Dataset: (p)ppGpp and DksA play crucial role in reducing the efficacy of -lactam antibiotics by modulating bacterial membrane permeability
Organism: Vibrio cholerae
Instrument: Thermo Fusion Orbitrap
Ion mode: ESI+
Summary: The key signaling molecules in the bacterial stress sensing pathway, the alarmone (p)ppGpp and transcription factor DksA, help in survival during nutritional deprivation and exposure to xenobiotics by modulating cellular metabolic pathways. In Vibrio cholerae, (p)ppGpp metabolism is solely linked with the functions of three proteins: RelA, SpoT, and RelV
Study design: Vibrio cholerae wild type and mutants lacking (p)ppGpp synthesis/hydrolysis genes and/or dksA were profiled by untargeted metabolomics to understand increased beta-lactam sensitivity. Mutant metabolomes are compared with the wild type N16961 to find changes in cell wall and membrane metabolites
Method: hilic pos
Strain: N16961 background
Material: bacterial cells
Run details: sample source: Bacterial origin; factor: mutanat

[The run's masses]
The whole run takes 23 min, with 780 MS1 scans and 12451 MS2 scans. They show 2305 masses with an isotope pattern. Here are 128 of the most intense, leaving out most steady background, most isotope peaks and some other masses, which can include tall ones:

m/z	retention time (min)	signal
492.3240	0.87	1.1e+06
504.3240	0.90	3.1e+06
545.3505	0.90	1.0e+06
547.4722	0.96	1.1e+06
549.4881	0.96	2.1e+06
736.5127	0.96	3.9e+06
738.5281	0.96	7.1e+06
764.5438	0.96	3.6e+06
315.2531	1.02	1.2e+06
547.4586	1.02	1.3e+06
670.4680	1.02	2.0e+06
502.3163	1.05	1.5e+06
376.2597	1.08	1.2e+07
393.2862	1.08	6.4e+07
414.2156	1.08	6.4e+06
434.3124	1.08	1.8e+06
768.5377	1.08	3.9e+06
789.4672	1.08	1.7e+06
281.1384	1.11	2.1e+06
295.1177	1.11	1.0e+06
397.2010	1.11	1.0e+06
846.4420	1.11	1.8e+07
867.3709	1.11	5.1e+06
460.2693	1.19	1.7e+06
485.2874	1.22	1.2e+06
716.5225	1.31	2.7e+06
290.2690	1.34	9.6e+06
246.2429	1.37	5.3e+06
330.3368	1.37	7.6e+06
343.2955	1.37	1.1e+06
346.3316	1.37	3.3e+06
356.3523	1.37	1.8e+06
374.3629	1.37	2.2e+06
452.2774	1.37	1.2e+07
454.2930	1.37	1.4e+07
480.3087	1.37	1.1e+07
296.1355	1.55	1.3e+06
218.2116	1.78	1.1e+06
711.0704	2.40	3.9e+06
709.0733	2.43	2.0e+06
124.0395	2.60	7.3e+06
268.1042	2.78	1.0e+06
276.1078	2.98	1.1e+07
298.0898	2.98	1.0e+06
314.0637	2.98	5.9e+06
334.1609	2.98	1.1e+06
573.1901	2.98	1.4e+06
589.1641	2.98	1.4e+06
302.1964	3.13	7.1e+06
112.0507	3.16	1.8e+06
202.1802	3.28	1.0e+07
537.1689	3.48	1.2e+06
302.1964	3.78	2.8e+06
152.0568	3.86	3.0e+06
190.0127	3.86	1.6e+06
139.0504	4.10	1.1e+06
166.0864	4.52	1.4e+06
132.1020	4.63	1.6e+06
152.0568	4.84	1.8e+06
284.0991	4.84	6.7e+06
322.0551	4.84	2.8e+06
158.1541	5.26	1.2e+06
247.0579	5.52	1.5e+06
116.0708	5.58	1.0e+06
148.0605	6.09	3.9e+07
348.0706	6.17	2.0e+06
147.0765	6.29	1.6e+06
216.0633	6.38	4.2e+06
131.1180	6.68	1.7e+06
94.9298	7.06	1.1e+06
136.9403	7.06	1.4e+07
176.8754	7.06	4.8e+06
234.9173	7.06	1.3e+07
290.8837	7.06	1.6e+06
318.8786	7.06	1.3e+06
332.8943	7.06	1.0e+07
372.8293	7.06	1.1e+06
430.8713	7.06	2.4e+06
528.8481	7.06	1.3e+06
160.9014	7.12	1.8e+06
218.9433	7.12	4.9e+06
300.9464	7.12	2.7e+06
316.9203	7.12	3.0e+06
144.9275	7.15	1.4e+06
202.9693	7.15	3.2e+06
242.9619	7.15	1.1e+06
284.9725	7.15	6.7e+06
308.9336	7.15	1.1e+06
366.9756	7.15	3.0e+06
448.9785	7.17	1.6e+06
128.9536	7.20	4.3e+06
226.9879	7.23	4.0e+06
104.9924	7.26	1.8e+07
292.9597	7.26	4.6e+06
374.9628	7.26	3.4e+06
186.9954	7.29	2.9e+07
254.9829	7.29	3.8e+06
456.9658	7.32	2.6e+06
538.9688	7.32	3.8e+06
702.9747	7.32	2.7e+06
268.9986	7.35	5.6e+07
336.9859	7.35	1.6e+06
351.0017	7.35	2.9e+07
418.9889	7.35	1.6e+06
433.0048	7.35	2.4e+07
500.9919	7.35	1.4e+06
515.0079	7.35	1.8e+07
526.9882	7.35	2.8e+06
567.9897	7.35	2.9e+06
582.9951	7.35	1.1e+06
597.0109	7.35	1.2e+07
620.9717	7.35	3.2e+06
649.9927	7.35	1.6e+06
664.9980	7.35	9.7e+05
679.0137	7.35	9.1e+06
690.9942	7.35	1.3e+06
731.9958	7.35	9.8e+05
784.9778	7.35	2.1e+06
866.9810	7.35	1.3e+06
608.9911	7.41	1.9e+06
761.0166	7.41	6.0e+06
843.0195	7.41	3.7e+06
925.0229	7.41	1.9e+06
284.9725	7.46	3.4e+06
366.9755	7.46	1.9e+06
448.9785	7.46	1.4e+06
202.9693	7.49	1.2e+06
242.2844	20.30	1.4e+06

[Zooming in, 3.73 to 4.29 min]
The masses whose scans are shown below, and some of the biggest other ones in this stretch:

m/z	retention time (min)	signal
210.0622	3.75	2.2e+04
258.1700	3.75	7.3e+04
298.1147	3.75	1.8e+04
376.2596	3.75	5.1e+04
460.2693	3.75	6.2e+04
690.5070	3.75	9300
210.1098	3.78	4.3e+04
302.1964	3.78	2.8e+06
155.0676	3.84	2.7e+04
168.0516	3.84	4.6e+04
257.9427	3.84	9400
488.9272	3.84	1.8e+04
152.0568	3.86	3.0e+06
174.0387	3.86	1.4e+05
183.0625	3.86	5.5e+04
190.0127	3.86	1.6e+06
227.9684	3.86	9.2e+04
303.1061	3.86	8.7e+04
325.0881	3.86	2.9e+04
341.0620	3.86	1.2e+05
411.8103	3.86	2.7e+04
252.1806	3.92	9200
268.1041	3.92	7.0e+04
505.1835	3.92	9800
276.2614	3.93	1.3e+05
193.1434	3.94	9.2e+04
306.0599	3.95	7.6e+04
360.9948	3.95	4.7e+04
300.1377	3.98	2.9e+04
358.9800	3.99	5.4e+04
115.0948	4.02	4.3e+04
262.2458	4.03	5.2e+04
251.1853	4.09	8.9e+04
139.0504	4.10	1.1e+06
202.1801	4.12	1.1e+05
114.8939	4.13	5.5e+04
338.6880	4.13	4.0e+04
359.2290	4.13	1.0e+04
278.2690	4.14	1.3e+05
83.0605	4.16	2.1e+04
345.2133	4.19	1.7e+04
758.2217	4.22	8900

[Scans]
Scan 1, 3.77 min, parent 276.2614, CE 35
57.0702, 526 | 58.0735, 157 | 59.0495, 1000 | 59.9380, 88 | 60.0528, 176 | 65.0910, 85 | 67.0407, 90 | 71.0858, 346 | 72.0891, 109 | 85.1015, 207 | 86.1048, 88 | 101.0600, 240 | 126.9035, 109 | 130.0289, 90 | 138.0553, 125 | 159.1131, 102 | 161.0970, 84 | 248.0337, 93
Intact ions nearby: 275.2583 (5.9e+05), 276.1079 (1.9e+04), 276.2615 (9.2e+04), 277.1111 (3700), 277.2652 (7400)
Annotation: C16H35O3+; most likely C16H34O3 as [M+H]+. No structure assigned. The selected precursor is its M+1 isotope peak.

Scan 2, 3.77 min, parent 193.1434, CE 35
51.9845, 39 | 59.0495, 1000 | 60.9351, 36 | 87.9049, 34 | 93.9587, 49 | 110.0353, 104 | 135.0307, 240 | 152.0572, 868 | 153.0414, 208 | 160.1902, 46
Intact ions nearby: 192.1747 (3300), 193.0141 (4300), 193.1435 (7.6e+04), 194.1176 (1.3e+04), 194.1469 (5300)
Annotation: C9H21O4+; most likely C9H20O4 as [M+H]+. No structure assigned. Some main peaks are unassigned, so the spectrum may be mixed.

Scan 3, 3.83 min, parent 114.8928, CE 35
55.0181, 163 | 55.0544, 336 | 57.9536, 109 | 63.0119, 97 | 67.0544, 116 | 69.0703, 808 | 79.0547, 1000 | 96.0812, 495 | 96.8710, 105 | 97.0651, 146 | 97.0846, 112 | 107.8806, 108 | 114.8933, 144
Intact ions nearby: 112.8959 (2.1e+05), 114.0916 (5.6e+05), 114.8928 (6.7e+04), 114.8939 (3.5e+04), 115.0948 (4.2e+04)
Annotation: No confident match or formula. The spectrum may be mixed.

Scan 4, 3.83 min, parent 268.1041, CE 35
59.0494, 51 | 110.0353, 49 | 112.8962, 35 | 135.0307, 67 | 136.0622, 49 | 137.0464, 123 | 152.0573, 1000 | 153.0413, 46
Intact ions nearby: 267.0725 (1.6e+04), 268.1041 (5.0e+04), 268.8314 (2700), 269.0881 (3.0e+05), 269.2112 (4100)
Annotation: [M+H]+ of C10H13N5O4; best candidate, uncertain: 2'-Deoxyguanosine, N=c1nc(O)c2ncn(C3CC(O)C(CO)O3)c2[nH]1. Likely class: Purine nucleosides.
Chance of each structure for C10H13N5O4 [M+H]+:
  2'-Deoxyguanosine, N=c1nc(O)c2ncn(C3CC(O)C(CO)O3)c2[nH]1 (57%)
  something else (43%)
Assigned peaks:
  59.0494 = C3H7O+
  110.0353 = C4H4N3O+ (C6H10N2O3 lost)
  135.0307 = C5H3N4O+ (C5H11NO3 lost)
  136.0622 = C5H6N5+ (C5H8O4 lost)
  137.0464 = C5H5N4O+ (C5H9NO3 lost)
  152.0573 = C5H6N5O+ (C5H8O3 lost)
  153.0413 = C5H5N4O2+ (C5H9NO2 lost)

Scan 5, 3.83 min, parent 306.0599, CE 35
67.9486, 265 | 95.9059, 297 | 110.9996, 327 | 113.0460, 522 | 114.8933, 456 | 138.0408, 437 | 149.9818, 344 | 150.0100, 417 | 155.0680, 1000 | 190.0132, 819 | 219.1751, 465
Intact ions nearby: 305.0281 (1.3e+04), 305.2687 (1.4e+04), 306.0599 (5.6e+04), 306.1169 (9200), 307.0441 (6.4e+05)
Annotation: Comes out with scan 4, and together they fit one molecule, C10H13N5O4, as [M+H]+ there and [M+K]+ here. The ion is then C10H13KN5O4+.

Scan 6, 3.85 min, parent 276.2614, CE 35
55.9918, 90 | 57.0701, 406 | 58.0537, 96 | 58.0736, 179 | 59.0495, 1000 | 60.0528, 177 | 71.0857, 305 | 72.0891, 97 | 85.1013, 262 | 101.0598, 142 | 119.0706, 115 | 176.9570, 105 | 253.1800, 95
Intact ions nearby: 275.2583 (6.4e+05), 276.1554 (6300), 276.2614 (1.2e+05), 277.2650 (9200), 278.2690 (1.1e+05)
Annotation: C16H35O3+; most likely C16H34O3 as [M+H]+. No structure assigned. The selected precursor is its M+1 isotope peak.

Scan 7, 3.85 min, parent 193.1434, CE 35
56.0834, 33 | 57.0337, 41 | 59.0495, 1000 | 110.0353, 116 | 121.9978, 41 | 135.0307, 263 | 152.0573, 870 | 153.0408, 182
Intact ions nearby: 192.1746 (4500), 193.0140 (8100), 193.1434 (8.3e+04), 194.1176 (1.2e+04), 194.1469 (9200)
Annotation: C9H21O4+; most likely C9H20O4 as [M+H]+. No structure assigned. Some main peaks are unassigned, so the spectrum may be mixed.

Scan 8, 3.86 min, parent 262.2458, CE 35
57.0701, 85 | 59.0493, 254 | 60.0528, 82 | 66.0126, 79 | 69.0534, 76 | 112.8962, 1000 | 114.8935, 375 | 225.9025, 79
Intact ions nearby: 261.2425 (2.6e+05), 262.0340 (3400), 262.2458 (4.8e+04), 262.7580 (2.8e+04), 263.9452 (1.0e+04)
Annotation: The ion is C15H33O3+. The selected precursor is its M+1 isotope peak.

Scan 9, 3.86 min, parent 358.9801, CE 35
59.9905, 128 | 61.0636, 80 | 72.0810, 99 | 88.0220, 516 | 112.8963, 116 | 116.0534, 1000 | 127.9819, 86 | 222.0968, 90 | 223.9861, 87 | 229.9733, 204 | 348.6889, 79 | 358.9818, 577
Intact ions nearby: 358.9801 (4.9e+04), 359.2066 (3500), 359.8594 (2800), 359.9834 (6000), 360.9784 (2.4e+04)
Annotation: Reads as aluminium adduct ion (AlC15H8O7S+).

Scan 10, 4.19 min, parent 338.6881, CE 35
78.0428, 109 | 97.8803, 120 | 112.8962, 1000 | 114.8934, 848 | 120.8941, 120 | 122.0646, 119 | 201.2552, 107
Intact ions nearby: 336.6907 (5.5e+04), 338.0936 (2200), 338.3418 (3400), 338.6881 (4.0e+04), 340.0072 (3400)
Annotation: Reads as inorganic or metal-containing ion.

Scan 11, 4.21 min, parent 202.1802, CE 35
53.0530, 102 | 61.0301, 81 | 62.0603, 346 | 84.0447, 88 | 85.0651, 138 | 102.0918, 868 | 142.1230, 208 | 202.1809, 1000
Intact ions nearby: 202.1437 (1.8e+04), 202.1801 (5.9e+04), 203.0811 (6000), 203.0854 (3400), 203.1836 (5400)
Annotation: Likely 4-Hydroxy-1-(2-hydroxyethyl)-2,2,6,6-tetramethylpiperidine, CC1(C)CC(O)CC(C)(C)N1CCO (C11H23NO2, [M+H]+). Likely class: Piperidines.
Chance of each structure for C11H23NO2 [M+H]+:
  4-Hydroxy-1-(2-hydroxyethyl)-2,2,6,6-tetramethylpiperidine, CC1(C)CC(O)CC(C)(C)N1CCO (75%)
  1-(2-hydroxyethyl)-2,2,5,6-tetramethylpiperidin-4-ol, CC1C(O)CC(C)(C)N(CCO)C1C (4%)
  1-(2-hydroxyethyl)-2,2,5,5-tetramethylpiperidin-4-ol, CC1(C)CN(CCO)C(C)(C)CC1O (4%)
  something else (17%)
Assigned peaks:
  62.0603 = C2H8NO+ (C9H16O lost)
  84.0447 = C4H6NO+
  85.0651 = C5H9O+ (C6H15NO lost)
  102.0918 = C5H12NO+ (C6H12O lost)
  142.1230 = C8H16NO+ (C3H8O lost)
  202.1809 = precursor

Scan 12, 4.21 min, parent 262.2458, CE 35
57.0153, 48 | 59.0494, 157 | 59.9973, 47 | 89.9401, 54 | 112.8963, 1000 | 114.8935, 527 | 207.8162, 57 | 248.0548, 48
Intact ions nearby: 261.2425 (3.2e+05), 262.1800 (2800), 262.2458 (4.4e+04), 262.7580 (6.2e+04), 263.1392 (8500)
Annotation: The ion is C15H33O3+. The selected precursor is its M+1 isotope peak. The spectrum may be mixed.

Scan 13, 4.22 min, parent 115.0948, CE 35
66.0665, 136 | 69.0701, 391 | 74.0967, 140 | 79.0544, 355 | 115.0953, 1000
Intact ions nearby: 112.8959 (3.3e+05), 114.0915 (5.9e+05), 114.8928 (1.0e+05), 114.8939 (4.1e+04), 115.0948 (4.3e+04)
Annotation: [M+H]+ of C6H11NO; best candidate, uncertain: Caprolactam, OC1=NCCCCC1. The selected precursor is its M+1 isotope peak. The spectrum may be mixed.

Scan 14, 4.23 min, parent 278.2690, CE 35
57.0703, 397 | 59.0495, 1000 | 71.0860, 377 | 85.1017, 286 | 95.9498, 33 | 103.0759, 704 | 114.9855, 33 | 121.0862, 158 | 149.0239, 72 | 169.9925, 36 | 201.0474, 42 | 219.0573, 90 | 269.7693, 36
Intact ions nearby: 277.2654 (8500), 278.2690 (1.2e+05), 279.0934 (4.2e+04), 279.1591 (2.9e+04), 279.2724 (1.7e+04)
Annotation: [M+NH4]+ of C15H32O3; a weak lead is 1-[2-(2-methoxyethoxy)ethoxy]decane, CCCCCCCCCCOCCOCCOC or something close to it. Likely class: Organooxygen compounds.
Assigned peaks:
  57.0703 = C4H9+
  59.0495 = C3H7O+
  71.0860 = C5H11+
  85.1017 = C6H13+
  103.0759 = C5H11O2+
  121.0862 = C5H13O3+ (C10H23N lost)

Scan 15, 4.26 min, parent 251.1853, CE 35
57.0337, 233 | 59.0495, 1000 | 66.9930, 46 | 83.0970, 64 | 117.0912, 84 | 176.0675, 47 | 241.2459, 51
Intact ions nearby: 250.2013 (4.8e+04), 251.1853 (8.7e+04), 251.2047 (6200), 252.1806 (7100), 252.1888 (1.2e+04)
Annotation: [M+H]+ of C12H26O5; a weak lead is Tetrapropylene glycol, CC(O)COC(C)COC(C)COC(C)CO or something close to it. Likely class: Organooxygen compounds.
Chance of each structure for C12H26O5 [M+H]+:
  Tetrapropylene glycol, CC(O)COC(C)COC(C)COC(C)CO (38%)
  CC(O)COCC(C)OC(C)COCC(C)O (7%)
  1-[2-[2-(2-hydroxypropoxy)propoxy]propoxy]propan-2-ol, CC(O)COCC(C)OCC(C)OCC(C)O (6%)
  3-[3-[3-(3-hydroxypropoxy)propoxy]propoxy]propan-1-ol, OCCCOCCCOCCCOCCCO (4%)
  something else (45%)
Assigned peaks:
  57.0337 = C3H5O+
  59.0495 = C3H7O+ (C9H20O4 lost)
  117.0912 = C6H13O2+ (C6H14O3 lost)

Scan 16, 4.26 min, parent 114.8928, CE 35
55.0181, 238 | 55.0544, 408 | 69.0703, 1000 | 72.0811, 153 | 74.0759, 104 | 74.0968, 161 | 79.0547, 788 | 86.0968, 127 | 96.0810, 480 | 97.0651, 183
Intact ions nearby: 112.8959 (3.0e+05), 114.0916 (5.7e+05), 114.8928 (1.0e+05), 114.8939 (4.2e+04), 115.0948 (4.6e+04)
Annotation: Unassigned. The spectrum may be mixed.

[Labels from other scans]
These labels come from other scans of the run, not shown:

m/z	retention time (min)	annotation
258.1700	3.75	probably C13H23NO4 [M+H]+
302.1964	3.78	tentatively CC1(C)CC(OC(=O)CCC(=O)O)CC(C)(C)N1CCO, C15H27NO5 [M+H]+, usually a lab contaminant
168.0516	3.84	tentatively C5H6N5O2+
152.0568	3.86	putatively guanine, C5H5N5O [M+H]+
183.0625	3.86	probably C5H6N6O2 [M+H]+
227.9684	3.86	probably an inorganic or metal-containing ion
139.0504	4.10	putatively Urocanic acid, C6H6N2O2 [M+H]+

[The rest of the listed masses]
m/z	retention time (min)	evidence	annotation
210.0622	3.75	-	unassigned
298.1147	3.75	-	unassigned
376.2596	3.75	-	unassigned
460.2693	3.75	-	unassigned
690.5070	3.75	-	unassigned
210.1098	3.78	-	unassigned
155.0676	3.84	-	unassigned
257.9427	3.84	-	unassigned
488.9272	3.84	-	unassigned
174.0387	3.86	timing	probably [M+Na]+ of the molecule that gives 152.0568 (putatively guanine)
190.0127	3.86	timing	probably [M+K]+ of the molecule that gives 152.0568 (putatively guanine)
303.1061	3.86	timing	probably [2M+H]+ of the molecule that gives 152.0568 (putatively guanine)
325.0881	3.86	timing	probably [2M+Na]+ of the molecule that gives 152.0568 (putatively guanine)
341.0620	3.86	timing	probably [2M+K]+ of the molecule that gives 152.0568 (putatively guanine)
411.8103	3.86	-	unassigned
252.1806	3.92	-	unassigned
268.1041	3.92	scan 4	tentatively 2'-Deoxyguanosine, C10H13N5O4 [M+H]+
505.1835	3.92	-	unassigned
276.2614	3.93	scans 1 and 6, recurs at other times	perhaps an isotope peak of C16H35O3+ (perhaps background, or a peak's tail)
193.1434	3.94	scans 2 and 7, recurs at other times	probably C9H20O4 [M+H]+ (the spectrum may be mixed) (perhaps background, or a peak's tail)
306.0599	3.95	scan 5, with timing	probably [M+K]+ of the molecule that gives 268.1041 (tentatively 2'-Deoxyguanosine)
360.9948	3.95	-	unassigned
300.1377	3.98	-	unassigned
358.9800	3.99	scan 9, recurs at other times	probably an aluminium adduct ion (perhaps background, or a peak's tail)
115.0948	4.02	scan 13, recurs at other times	perhaps an isotope peak of C6H12NO+ (perhaps background, or a peak's tail)
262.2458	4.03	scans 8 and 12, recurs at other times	perhaps an isotope peak of C15H33O3+ (perhaps background, or a peak's tail)
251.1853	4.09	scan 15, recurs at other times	tentatively Tetrapropylene glycol or an isomer, C12H26O5 [M+H]+, usually a lab contaminant (perhaps background, or a peak's tail)
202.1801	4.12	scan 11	likely 4-Hydroxy-1-(2-hydroxyethyl)-2,2,6,6-tetramethylpiperidine, C11H23NO2 [M+H]+, usually a lab contaminant
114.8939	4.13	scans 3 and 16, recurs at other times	unassigned (perhaps background, or a peak's tail)
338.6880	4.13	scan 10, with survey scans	probably an isotope peak of 336.6906
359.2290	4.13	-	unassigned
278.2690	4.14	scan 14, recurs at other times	tentatively 1-[2-(2-methoxyethoxy)ethoxy]decane or an isomer, C15H32O3 [M+NH4]+, usually a lab contaminant (perhaps background, or a peak's tail)
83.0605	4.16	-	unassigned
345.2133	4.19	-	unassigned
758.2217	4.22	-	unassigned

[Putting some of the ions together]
- At 3.86 min, 6 masses probably come from one molecule, putatively guanine (C5H5N5O): 152.0568 [M+H]+, 174.0387 [M+Na]+, 190.0127 [M+K]+, 303.1061 [2M+H]+, 325.0881 [2M+Na]+ and 341.0620 [2M+K]+.
- At 3.92 min, 2 masses probably come from one molecule, tentatively 2'-Deoxyguanosine (C10H13N5O4): 268.1041 [M+H]+ and 306.0599 [M+K]+.